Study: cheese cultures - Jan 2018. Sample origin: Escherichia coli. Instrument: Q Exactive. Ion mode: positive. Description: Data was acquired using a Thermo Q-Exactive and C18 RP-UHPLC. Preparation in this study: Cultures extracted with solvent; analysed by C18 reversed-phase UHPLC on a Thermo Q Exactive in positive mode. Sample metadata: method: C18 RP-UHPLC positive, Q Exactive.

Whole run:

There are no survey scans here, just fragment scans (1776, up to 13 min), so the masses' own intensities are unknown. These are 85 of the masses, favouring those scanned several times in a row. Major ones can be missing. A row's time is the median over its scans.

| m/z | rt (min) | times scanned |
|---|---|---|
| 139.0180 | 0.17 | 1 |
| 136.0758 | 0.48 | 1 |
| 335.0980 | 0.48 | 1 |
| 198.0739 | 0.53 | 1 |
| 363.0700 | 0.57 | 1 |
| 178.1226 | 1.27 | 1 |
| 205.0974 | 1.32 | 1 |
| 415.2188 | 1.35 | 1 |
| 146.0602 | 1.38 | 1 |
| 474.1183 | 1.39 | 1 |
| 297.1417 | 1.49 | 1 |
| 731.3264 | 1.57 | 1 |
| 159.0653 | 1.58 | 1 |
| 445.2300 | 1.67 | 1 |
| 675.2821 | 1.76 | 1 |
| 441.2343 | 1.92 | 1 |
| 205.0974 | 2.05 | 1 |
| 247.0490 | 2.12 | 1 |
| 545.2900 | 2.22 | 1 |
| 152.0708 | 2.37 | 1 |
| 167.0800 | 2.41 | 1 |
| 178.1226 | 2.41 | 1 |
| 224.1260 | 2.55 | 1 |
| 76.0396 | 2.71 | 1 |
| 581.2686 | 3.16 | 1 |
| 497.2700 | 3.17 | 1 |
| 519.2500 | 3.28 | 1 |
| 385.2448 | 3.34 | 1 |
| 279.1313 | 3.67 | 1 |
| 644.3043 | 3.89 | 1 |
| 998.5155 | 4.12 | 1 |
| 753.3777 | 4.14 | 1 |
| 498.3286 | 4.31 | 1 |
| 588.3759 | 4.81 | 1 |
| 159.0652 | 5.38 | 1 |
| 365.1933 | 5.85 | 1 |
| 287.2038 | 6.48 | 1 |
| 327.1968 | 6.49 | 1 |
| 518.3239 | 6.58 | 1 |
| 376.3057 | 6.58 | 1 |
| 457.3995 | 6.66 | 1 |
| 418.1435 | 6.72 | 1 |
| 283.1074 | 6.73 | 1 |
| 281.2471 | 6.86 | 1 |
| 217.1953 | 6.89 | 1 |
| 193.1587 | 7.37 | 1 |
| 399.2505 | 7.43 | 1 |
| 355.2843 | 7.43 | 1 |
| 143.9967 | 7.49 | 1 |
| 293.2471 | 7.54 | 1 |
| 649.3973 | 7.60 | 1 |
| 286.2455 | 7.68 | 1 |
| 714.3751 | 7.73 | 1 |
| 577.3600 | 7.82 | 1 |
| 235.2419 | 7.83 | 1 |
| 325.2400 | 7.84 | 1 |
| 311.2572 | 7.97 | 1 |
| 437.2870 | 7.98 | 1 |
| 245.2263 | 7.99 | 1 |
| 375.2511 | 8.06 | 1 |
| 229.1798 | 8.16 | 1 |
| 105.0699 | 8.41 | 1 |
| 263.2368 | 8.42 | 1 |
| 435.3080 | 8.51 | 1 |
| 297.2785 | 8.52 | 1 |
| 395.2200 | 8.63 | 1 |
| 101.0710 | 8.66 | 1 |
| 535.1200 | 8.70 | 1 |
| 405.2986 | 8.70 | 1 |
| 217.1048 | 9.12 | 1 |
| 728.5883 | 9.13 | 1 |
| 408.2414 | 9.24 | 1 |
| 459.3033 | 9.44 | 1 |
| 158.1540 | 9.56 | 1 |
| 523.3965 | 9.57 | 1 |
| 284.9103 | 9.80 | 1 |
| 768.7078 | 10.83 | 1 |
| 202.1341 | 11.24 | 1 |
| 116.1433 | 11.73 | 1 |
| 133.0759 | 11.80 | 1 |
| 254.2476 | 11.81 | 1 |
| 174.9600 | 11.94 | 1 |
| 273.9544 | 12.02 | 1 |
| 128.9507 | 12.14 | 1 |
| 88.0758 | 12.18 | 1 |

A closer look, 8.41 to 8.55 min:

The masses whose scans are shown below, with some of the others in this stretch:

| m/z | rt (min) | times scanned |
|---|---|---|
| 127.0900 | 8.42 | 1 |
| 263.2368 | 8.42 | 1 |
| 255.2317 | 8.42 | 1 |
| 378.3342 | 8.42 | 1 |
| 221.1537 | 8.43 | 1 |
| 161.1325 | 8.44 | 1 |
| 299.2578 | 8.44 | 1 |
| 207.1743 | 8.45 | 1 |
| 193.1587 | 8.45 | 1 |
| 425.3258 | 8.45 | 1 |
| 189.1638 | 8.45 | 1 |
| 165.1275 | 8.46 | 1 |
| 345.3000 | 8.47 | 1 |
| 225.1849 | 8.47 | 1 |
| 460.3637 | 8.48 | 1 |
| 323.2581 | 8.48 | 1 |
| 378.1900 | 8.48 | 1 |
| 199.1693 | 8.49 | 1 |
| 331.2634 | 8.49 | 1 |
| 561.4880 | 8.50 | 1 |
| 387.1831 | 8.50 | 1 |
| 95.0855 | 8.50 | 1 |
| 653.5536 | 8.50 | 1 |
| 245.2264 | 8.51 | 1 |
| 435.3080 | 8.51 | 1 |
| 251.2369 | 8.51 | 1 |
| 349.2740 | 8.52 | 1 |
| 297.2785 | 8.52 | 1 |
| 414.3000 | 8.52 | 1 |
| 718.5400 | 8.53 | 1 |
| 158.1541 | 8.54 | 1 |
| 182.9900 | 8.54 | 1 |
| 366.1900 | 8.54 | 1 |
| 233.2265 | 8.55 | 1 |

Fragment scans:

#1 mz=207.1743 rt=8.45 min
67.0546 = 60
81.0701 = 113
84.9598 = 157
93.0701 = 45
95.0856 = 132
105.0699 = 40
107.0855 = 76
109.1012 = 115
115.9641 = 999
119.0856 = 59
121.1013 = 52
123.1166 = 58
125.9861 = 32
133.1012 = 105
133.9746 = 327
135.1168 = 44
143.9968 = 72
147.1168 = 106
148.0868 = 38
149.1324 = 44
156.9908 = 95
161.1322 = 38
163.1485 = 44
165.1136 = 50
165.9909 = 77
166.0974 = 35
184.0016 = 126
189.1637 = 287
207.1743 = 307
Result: Likely formula C14H22O ([M+H]+, ion C14H23O+). Much of the strong signal is not assigned to this ion.

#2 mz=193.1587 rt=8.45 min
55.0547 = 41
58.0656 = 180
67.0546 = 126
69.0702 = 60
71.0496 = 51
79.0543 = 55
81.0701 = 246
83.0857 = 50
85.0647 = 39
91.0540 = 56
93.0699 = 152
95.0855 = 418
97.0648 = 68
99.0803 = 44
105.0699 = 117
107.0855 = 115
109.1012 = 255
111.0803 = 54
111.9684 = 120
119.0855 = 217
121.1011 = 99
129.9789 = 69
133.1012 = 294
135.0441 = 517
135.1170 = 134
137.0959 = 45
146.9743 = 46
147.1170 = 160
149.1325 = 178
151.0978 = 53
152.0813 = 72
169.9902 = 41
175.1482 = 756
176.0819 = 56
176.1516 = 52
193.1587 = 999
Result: Likely formula C13H20O ([M+H]+, ion C13H21O+). Confidence 0.80.
Peak assignments: 55.0547: C4H7+ (loss of C9H14O) | 67.0546: C5H7+ (loss of C8H14O) | 69.0702: C5H9+ (loss of C8H12O) | 71.0496: C4H7O+ (loss of C9H14) | 79.0543: C6H7+ (loss of C7H14O) | 81.0701: C6H9+ (loss of C7H12O) | 83.0857: C6H11+ (loss of C7H10O) | 85.0647: C5H9O+ (loss of C8H12) | 91.0540: C7H7+ (loss of C6H14O) | 93.0699: C7H9+ (loss of C6H12O) | 95.0855: C7H11+ (loss of C6H10O) | 97.0648: C6H9O+ (loss of C7H12) | 99.0803: C6H11O+ (loss of C7H10) | 105.0699: C8H9+ (loss of C5H12O) | 107.0855: C8H11+ (loss of C5H10O) | 109.1012: C8H13+ (loss of C5H8O) | 111.0803: C7H11O+ (loss of C6H10) | 119.0855: C9H11+ (loss of C4H10O) | 121.1011: C9H13+ (loss of C4H8O) | 133.1012: C10H13+ (loss of C3H8O) | 135.1170: C10H15+ (loss of C3H6O) | 137.0959: C9H13O+ (loss of C4H8) | 147.1170: C11H15+ (loss of C2H6O) | 149.1325: C11H17+ (loss of C2H4O) | 175.1482: C13H19+ (loss of H2O) | 193.1587: C13H21O+ (precursor)

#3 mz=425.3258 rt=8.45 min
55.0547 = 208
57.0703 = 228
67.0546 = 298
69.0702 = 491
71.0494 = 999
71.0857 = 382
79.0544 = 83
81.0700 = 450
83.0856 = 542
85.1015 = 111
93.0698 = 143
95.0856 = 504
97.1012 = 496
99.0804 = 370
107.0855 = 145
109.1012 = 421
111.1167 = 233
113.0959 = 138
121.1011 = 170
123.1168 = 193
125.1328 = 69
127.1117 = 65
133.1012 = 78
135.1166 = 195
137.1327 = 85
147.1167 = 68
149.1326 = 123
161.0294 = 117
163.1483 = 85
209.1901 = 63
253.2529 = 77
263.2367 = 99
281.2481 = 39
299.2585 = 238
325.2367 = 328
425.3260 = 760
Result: Composition C25H45O5+; not identified further. Confidence 1.00.
Peak assignments: 55.0547: C4H7+ | 57.0703: C4H9+ | 67.0546: C5H7+ | 69.0702: C5H9+ | 71.0494: C4H7O+ | 71.0857: C5H11+ | 79.0544: C6H7+ | 81.0700: C6H9+ | 83.0856: C6H11+ | 85.1015: C6H13+ | 93.0698: C7H9+ | 95.0856: C7H11+ | 97.1012: C7H13+ | 99.0804: C6H11O+ | 107.0855: C8H11+ | 109.1012: C8H13+ | 111.1167: C8H15+ | 113.0959: C7H13O+ | 121.1011: C9H13+ | 123.1168: C9H15+ | 125.1328: C9H17+ | 127.1117: C8H15O+ | 133.1012: C10H13+ | 135.1166: C10H15+ | 137.1327: C10H17+ | 147.1167: C11H15+ | 149.1326: C11H17+ | 163.1483: C12H19+ | 209.1901: C14H25O+ | 253.2529: C17H33O+ (loss of C8H12O4) | 263.2367: C18H31O+ (loss of C7H14O4) | 299.2585: C18H35O3+ (loss of C7H10O2) | 325.2367: C19H33O4+ (loss of C6H12O) | 425.3260: C25H45O5+ (precursor)

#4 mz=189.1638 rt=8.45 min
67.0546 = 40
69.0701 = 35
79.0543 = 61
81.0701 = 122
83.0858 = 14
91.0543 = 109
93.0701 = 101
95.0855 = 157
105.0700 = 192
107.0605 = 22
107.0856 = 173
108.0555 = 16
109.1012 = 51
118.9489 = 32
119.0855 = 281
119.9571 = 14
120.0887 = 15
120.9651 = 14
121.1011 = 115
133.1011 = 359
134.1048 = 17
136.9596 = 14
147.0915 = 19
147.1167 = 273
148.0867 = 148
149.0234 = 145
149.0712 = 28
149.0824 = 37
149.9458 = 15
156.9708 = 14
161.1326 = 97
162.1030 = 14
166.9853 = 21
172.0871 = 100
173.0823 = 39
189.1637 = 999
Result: Appears at about the same time as scan 1, and together they fit one molecule, C14H22O, as [M+H]+ there and [M+H-H2O]+ here. That would make the ion C14H21+.
Peak assignments: 67.0546: C5H7+ (loss of C9H14) | 69.0701: C5H9+ (loss of C9H12) | 79.0543: C6H7+ (loss of C8H14) | 81.0701: C6H9+ (loss of C8H12) | 91.0543: C7H7+ (loss of C7H14) | 93.0701: C7H9+ (loss of C7H12) | 95.0855: C7H11+ (loss of C7H10) | 105.0700: C8H9+ (loss of C6H12) | 107.0856: C8H11+ (loss of C6H10) | 109.1012: C8H13+ (loss of C6H8) | 119.0855: C9H11+ (loss of C5H10) | 121.1011: C9H13+ (loss of C5H8) | 133.1011: C10H13+ (loss of C4H8) | 147.1167: C11H15+ (loss of C3H6) | 161.1326: C12H17+ (loss of C2H4) | 189.1637: C14H21+ (precursor)

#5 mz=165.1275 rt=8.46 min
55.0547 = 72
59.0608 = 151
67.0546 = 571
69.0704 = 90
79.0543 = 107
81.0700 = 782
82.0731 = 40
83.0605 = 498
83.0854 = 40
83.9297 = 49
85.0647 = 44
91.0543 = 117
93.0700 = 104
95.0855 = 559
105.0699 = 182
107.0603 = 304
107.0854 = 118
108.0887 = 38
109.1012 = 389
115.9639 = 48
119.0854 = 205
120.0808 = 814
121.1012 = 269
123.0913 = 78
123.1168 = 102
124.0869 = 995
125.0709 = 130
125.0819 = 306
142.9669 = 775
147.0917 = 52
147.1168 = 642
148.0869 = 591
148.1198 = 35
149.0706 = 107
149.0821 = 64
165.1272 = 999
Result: Precursor loses H2O to 147.1168, C2H2O to 123.1168, C2H6O to 119.0854. Fragments with one fitting formula: 147.1168 C11H15+, 124.0869 C6H10N3+, 123.1168 C9H15+, 123.0913 C7H11N2+, 121.1012 C9H13+, 120.0808 C8H10N+, 119.0854 C9H11+, 109.1012 C8H13+, 107.0854 C8H11+, 107.0603 C6H7N2+, 105.0699 C8H9+, 95.0855 C7H11+, 93.0700 C7H9+, 91.0543 C7H7+, 81.0700 C6H9+, 79.0543 C6H7+, 69.0704 C5H9+, 67.0546 C5H7+, 55.0547 C4H7+. Possible markers: 120.0808 (phenylalanine immonium). Formula: undetermined. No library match.

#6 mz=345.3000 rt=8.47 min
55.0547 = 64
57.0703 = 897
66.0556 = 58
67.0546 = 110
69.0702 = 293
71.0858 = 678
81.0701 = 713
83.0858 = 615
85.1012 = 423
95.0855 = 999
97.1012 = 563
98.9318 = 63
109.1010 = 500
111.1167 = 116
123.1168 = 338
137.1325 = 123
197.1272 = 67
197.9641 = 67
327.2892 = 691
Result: Likely the lipid MG 17:0 (C20H40O4, [M+H]+). Confidence 0.77.
Peak assignments: 55.0547: C4H7+ | 57.0703: C4H9+ | 67.0546: C5H7+ | 69.0702: C5H9+ | 71.0858: C5H11+ | 81.0701: C6H9+ | 83.0858: C6H11+ | 85.1012: C6H13+ | 95.0855: C7H11+ | 97.1012: C7H13+ | 109.1010: C8H13+ | 111.1167: C8H15+ | 123.1168: C9H15+ | 137.1325: C10H17+ | 327.2892: C20H39O3+ (loss of H2O)

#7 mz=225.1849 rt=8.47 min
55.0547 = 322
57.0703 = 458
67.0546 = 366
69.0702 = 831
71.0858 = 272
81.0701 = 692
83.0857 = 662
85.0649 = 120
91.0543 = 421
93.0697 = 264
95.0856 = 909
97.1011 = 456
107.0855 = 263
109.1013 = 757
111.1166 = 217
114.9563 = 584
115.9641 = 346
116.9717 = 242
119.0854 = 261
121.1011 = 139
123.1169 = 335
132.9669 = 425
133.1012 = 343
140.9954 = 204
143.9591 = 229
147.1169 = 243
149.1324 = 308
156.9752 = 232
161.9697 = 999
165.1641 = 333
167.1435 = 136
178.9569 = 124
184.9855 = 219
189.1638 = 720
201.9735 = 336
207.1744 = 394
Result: Composition C14H25O2+; not identified further. Confidence 1.00.
Peak assignments: 55.0547: C4H7+ (loss of C10H18O2) | 57.0703: C4H9+ (loss of C10H16O2) | 67.0546: C5H7+ (loss of C9H18O2) | 69.0702: C5H9+ (loss of C9H16O2) | 71.0858: C5H11+ (loss of C9H14O2) | 81.0701: C6H9+ (loss of C8H16O2) | 83.0857: C6H11+ (loss of C8H14O2) | 85.0649: C5H9O+ (loss of C9H16O) | 91.0543: C7H7+ | 93.0697: C7H9+ (loss of C7H16O2) | 95.0856: C7H11+ (loss of C7H14O2) | 97.1011: C7H13+ (loss of C7H12O2) | 107.0855: C8H11+ (loss of C6H14O2) | 109.1013: C8H13+ (loss of C6H12O2) | 111.1166: C8H15+ (loss of C6H10O2) | 119.0854: C9H11+ | 121.1011: C9H13+ (loss of C5H12O2) | 123.1169: C9H15+ (loss of C5H10O2) | 147.1169: C11H15+ | 149.1324: C11H17+ (loss of C3H8O2) | 165.1641: C12H21+ (loss of C2H4O2) | 167.1435: C11H19O+ (loss of C3H6O) | 189.1638: C14H21+ (loss of 2 H2O) | 207.1744: C14H23O+ (loss of H2O)

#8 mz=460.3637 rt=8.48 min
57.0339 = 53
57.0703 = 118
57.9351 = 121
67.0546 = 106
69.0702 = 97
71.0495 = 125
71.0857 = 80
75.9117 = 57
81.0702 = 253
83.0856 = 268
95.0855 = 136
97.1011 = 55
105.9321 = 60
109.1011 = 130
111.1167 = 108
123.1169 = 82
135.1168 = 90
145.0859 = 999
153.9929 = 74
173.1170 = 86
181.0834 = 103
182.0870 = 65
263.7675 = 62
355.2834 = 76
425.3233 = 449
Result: Likely formula C25H46O6 ([M+NH4]+, ion C25H50NO6+). Confidence 0.89. Likely class: Glycerolipids. This scan alone may not settle the call.
Peak assignments: 57.0339: C3H5O+ | 57.0703: C4H9+ | 67.0546: C5H7+ | 69.0702: C5H9+ | 71.0495: C4H7O+ | 71.0857: C5H11+ | 81.0702: C6H9+ | 83.0856: C6H11+ | 95.0855: C7H11+ | 97.1011: C7H13+ | 109.1011: C8H13+ | 111.1167: C8H15+ | 123.1169: C9H15+ | 135.1168: C10H15+ | 145.0859: C7H13O3+ | 173.1170: C9H17O3+ | 355.2834: C21H39O4+ (loss of C4H11NO2)

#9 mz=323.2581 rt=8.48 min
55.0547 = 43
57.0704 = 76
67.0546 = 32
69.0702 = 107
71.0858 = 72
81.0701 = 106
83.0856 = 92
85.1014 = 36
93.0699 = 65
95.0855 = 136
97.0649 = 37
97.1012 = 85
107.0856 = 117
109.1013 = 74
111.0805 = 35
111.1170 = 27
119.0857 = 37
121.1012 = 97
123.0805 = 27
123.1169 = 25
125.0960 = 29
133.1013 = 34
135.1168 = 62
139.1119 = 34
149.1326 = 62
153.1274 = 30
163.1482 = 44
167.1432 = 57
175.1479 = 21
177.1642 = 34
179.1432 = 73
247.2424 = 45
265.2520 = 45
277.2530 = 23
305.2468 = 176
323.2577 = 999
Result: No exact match. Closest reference: FA 18:1 ([M+H-H2O]+ 265.2526), shifted by +58.0055 (+C2H2O2). Ion formula C20H35O3+. Treat the relationship as a lead only.
Peak assignments: 55.0547: C4H7+ | 57.0704: C4H9+ | 67.0546: C5H7+ | 69.0702: C5H9+ | 71.0858: C5H11+ | 81.0701: C6H9+ | 83.0856: C6H11+ | 85.1014: C6H13+ | 93.0699: C7H9+ | 95.0855: C7H11+ | 97.0649: C6H9O+ | 97.1012: C7H13+ | 107.0856: C8H11+ | 109.1013: C8H13+ | 111.0805: C7H11O+ | 111.1170: C8H15+ | 121.1012: C9H13+ | 123.1169: C9H15+ | 125.0960: C8H13O+ (loss of C12H22O2) | 135.1168: C10H15+ (loss of C10H20O3) | 139.1119: C9H15O+ (loss of C11H20O2) | 149.1326: C11H17+ (loss of C9H18O3) | 153.1274: C10H17O+ (loss of C10H18O2) | 163.1482: C12H19+ (loss of C8H16O3) | 177.1642: C13H21+ (loss of C7H14O3) | 247.2424: C18H31+ (loss of C2H4O3) | 265.2520: C18H33O+ (loss of C2H2O2) | 305.2468: C20H33O2+ (loss of H2O) | 323.2577: C20H35O3+ (precursor)

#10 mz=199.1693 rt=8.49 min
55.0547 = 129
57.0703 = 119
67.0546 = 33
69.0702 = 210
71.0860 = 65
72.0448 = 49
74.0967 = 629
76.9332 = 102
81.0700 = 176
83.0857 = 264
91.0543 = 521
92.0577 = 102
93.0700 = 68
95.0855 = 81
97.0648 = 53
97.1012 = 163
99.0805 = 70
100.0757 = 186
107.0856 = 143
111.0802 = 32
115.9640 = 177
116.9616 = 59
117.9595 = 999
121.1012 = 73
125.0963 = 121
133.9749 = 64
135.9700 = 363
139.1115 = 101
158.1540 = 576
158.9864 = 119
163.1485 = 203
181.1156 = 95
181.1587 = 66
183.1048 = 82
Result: Composition C12H23O2+; not identified further.

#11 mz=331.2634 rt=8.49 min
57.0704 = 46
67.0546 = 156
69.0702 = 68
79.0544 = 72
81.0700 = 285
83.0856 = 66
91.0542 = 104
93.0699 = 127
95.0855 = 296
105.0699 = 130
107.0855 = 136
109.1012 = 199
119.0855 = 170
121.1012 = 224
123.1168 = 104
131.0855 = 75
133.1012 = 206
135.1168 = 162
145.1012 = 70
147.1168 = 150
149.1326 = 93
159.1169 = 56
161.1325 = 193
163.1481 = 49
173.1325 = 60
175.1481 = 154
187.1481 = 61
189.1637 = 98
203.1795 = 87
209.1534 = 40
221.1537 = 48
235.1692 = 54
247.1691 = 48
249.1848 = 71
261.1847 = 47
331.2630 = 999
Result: A weak lead: FA 22:4;O, C22H36O3, [M+H-H2O]+. Confidence 0.84.
Peak assignments: 57.0704: C4H9+ | 67.0546: C5H7+ | 69.0702: C5H9+ | 79.0544: C6H7+ | 81.0700: C6H9+ | 83.0856: C6H11+ | 91.0542: C7H7+ | 93.0699: C7H9+ | 95.0855: C7H11+ | 105.0699: C8H9+ | 107.0855: C8H11+ | 109.1012: C8H13+ | 119.0855: C9H11+ | 121.1012: C9H13+ | 123.1168: C9H15+ | 131.0855: C10H11+ | 133.1012: C10H13+ (loss of C12H22O2) | 135.1168: C10H15+ (loss of C12H20O2) | 145.1012: C11H13+ (loss of C11H22O2) | 147.1168: C11H15+ (loss of C11H20O2) | 149.1326: C11H17+ (loss of C11H18O2) | 159.1169: C12H15+ (loss of C10H20O2) | 161.1325: C12H17+ (loss of C10H18O2) | 163.1481: C12H19+ (loss of C10H16O2) | 173.1325: C13H17+ (loss of C9H18O2) | 175.1481: C13H19+ (loss of C9H16O2) | 187.1481: C14H19+ (loss of C8H16O2) | 189.1637: C14H21+ (loss of C8H14O2) | 203.1795: C15H23+ (loss of C7H12O2) | 209.1534: C13H21O2+ (loss of C9H14) | 221.1537: C14H21O2+ (loss of C8H14) | 235.1692: C15H23O2+ (loss of C7H12) | 247.1691: C16H23O2+ (loss of C6H12) | 249.1848: C16H25O2+ (loss of C6H10) | 261.1847: C17H25O2+ (loss of C5H10) | 331.2630: C22H35O2+ (precursor)

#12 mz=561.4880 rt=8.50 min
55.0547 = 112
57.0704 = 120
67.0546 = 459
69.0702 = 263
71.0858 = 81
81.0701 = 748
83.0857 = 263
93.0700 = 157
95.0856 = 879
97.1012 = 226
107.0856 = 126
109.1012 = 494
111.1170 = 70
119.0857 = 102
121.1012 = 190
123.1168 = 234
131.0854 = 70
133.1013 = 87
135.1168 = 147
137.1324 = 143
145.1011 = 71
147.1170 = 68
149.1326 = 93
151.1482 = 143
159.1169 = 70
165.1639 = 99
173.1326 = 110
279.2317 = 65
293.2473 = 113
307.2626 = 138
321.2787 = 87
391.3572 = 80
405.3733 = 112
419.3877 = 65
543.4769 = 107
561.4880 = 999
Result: Composition C36H65O4+; not identified further. Confidence 1.00.
Peak assignments: 55.0547: C4H7+ | 57.0704: C4H9+ | 67.0546: C5H7+ | 69.0702: C5H9+ | 71.0858: C5H11+ | 81.0701: C6H9+ | 83.0857: C6H11+ | 93.0700: C7H9+ | 95.0856: C7H11+ | 97.1012: C7H13+ | 107.0856: C8H11+ | 109.1012: C8H13+ | 111.1170: C8H15+ | 119.0857: C9H11+ | 121.1012: C9H13+ | 123.1168: C9H15+ | 131.0854: C10H11+ | 133.1013: C10H13+ | 135.1168: C10H15+ | 137.1324: C10H17+ | 145.1011: C11H13+ | 147.1170: C11H15+ | 149.1326: C11H17+ | 151.1482: C11H19+ | 159.1169: C12H15+ | 165.1639: C12H21+ | 173.1326: C13H17+ | 279.2317: C18H31O2+ | 293.2473: C19H33O2+ | 307.2626: C20H35O2+ | 321.2787: C21H37O2+ | 391.3572: C26H47O2+ (loss of C10H18O2) | 405.3733: C27H49O2+ (loss of C9H16O2) | 419.3877: C28H51O2+ (loss of C8H14O2) | 543.4769: C36H63O3+ (loss of H2O) | 561.4880: C36H65O4+ (precursor)

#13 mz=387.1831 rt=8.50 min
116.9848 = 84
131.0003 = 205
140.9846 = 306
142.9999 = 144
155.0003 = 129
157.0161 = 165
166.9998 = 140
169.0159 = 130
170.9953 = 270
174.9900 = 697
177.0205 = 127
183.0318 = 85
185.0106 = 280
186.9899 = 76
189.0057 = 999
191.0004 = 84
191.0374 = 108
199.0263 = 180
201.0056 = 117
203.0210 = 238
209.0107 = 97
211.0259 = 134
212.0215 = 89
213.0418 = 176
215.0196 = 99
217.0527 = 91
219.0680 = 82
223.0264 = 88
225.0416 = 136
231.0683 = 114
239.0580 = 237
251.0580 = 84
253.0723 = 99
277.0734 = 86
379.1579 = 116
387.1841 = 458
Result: Likely metal adduct ion. Confidence 0.83.

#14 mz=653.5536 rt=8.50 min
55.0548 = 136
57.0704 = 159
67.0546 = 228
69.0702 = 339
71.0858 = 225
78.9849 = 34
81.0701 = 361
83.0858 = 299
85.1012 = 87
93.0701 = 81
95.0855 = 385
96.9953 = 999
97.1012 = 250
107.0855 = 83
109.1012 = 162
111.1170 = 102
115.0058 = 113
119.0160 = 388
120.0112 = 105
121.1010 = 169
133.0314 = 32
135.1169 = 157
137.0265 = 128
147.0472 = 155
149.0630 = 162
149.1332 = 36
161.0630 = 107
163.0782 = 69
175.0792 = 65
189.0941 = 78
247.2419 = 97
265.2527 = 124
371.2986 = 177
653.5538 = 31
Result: Fragments with one fitting formula: 135.1169 C10H15+, 121.1010 C9H13+, 111.1170 C8H15+, 109.1012 C8H13+, 107.0855 C8H11+, 97.1012 C7H13+, 95.0855 C7H11+, 93.0701 C7H9+, 85.1012 C6H13+, 83.0858 C6H11+, 81.0701 C6H9+, 71.0858 C5H11+, 69.0702 C5H9+, 67.0546 C5H7+, 57.0704 C4H9+, 55.0548 C4H7+. Formula: undetermined. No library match.

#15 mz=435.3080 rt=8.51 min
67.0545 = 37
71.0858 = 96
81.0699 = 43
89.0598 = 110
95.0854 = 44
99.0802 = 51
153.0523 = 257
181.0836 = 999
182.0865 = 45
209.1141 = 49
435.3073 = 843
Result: Ion formula probably C24H44NaO5+. Another ion of the same compound would help confirm this. Confidence 0.63.
Peak assignments: 71.0858: C5H11+ | 81.0699: C6H9+ | 95.0854: C7H11+ | 99.0802: C6H11O+ | 153.0523: C6H10NaO3+ | 181.0836: C8H14NaO3+ | 209.1141: C10H18NaO3+ | 435.3073: C24H44NaO5+ (precursor)

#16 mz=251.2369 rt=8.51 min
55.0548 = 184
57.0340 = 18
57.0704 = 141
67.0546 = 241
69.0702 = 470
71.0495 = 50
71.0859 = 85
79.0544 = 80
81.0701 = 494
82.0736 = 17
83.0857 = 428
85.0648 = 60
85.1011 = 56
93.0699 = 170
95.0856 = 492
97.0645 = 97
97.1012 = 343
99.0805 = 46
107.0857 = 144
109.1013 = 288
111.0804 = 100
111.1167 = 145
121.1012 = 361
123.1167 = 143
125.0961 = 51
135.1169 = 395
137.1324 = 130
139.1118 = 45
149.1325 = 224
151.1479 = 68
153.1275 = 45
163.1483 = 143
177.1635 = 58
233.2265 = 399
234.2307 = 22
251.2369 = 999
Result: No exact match. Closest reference: FA 16:1 ([M+H-H2O]+ 237.2213), shifted by +14.0157 (+CH2). Ion formula C17H31O+. Reads as one more CH2 (methylated form or homolog).
Peak assignments: 55.0548: C4H7+ (loss of C13H24O) | 57.0340: C3H5O+ (loss of C14H26) | 57.0704: C4H9+ (loss of C13H22O) | 67.0546: C5H7+ (loss of C12H24O) | 69.0702: C5H9+ (loss of C12H22O) | 71.0495: C4H7O+ (loss of C13H24) | 71.0859: C5H11+ (loss of C12H20O) | 79.0544: C6H7+ (loss of C11H24O) | 81.0701: C6H9+ (loss of C11H22O) | 83.0857: C6H11+ (loss of C11H20O) | 85.0648: C5H9O+ (loss of C12H22) | 85.1011: C6H13+ (loss of C11H18O) | 93.0699: C7H9+ (loss of C10H22O) | 95.0856: C7H11+ (loss of C10H20O) | 97.0645: C6H9O+ (loss of C11H22) | 97.1012: C7H13+ (loss of C10H18O) | 99.0805: C6H11O+ (loss of C11H20) | 107.0857: C8H11+ (loss of C9H20O) | 109.1013: C8H13+ (loss of C9H18O) | 111.0804: C7H11O+ (loss of C10H20) | 111.1167: C8H15+ (loss of C9H16O) | 121.1012: C9H13+ (loss of C8H18O) | 123.1167: C9H15+ (loss of C8H16O) | 125.0961: C8H13O+ (loss of C9H18) | 135.1169: C10H15+ (loss of C7H16O) | 137.1324: C10H17+ (loss of C7H14O) | 139.1118: C9H15O+ (loss of C8H16) | 149.1325: C11H17+ (loss of C6H14O) | 151.1479: C11H19+ (loss of C6H12O) | 153.1275: C10H17O+ (loss of C7H14) | 163.1483: C12H19+ (loss of C5H12O) | 177.1635: C13H21+ (loss of C4H10O) | 233.2265: C17H29+ (loss of H2O) | 251.2369: C17H31O+ (precursor)

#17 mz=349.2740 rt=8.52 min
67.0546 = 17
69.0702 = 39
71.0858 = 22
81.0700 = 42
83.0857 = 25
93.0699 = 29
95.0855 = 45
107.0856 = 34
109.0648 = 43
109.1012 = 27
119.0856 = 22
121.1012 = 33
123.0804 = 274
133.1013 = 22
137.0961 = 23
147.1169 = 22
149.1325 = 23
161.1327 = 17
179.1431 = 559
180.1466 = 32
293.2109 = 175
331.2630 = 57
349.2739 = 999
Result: Appears at about the same time as scan 11, and together they fit one molecule, C22H36O3, as [M+H-H2O]+ there and [M+H]+ here. The ion is then C22H37O3+.
Peak assignments: 69.0702: C5H9+ | 81.0700: C6H9+ | 83.0857: C6H11+ | 93.0699: C7H9+ | 95.0855: C7H11+ | 107.0856: C8H11+ | 109.0648: C7H9O+ | 109.1012: C8H13+ | 121.1012: C9H13+ | 123.0804: C8H11O+ | 137.0961: C9H13O+ | 149.1325: C11H17+ | 179.1431: C12H19O+ (loss of C10H18O2) | 293.2109: C18H29O3+ (loss of C4H8) | 331.2630: C22H35O2+ (loss of H2O) | 349.2739: C22H37O3+ (precursor)

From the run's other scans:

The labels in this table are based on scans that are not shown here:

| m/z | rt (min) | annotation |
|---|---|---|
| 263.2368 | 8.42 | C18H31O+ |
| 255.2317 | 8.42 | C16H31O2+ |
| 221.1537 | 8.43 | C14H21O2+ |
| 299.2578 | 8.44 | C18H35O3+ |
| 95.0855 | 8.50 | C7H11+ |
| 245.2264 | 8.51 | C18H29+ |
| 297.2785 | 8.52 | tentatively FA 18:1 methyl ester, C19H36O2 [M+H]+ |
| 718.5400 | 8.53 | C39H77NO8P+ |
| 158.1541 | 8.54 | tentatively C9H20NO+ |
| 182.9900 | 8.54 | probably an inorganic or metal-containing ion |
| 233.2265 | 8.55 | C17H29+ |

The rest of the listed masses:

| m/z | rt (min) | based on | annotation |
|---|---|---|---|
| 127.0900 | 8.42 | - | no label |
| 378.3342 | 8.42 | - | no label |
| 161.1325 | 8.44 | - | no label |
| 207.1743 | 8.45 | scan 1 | probably C14H22O [M+H]+ (the spectrum may be mixed) |
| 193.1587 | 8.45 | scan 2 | probably C13H20O [M+H]+ |
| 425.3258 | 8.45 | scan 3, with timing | probably [M+H-H2O]+ of the molecule that gives 460.3637 (C25H46O6) |
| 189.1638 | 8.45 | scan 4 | C14H21+ |
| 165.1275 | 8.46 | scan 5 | no label |
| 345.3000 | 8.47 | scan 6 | likely MG 17:0, C20H40O4 [M+H]+ |
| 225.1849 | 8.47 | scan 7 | C14H25O2+ |
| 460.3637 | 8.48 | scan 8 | probably C25H46O6 [M+NH4]+ |
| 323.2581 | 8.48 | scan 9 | C20H35O3+ |
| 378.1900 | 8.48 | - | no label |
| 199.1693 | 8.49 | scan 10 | probably C12H23O2+ |
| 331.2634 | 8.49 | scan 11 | tentatively FA 22:4;O, C22H36O3 [M+H-H2O]+ |
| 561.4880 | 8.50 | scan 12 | C36H65O4+ |
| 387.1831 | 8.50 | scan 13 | probably a metal adduct ion |
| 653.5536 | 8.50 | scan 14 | no label |
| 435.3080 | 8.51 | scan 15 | tentatively C24H44NaO5+ |
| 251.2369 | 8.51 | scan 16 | C17H31O+ |
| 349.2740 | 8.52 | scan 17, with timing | probably [M+H]+ of the molecule that gives 331.2634 (tentatively FA 22:4;O) |
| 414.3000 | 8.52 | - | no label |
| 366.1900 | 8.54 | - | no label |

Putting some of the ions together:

- At 8.48 min, 2 masses probably come from one molecule, C25H46O6: 460.3637 [M+NH4]+ and 425.3258 [M+H-H2O]+.
- At 8.49 min, 2 masses probably come from one molecule, tentatively FA 22:4;O (C22H36O3): 331.2634 [M+H-H2O]+ and 349.2740 [M+H]+.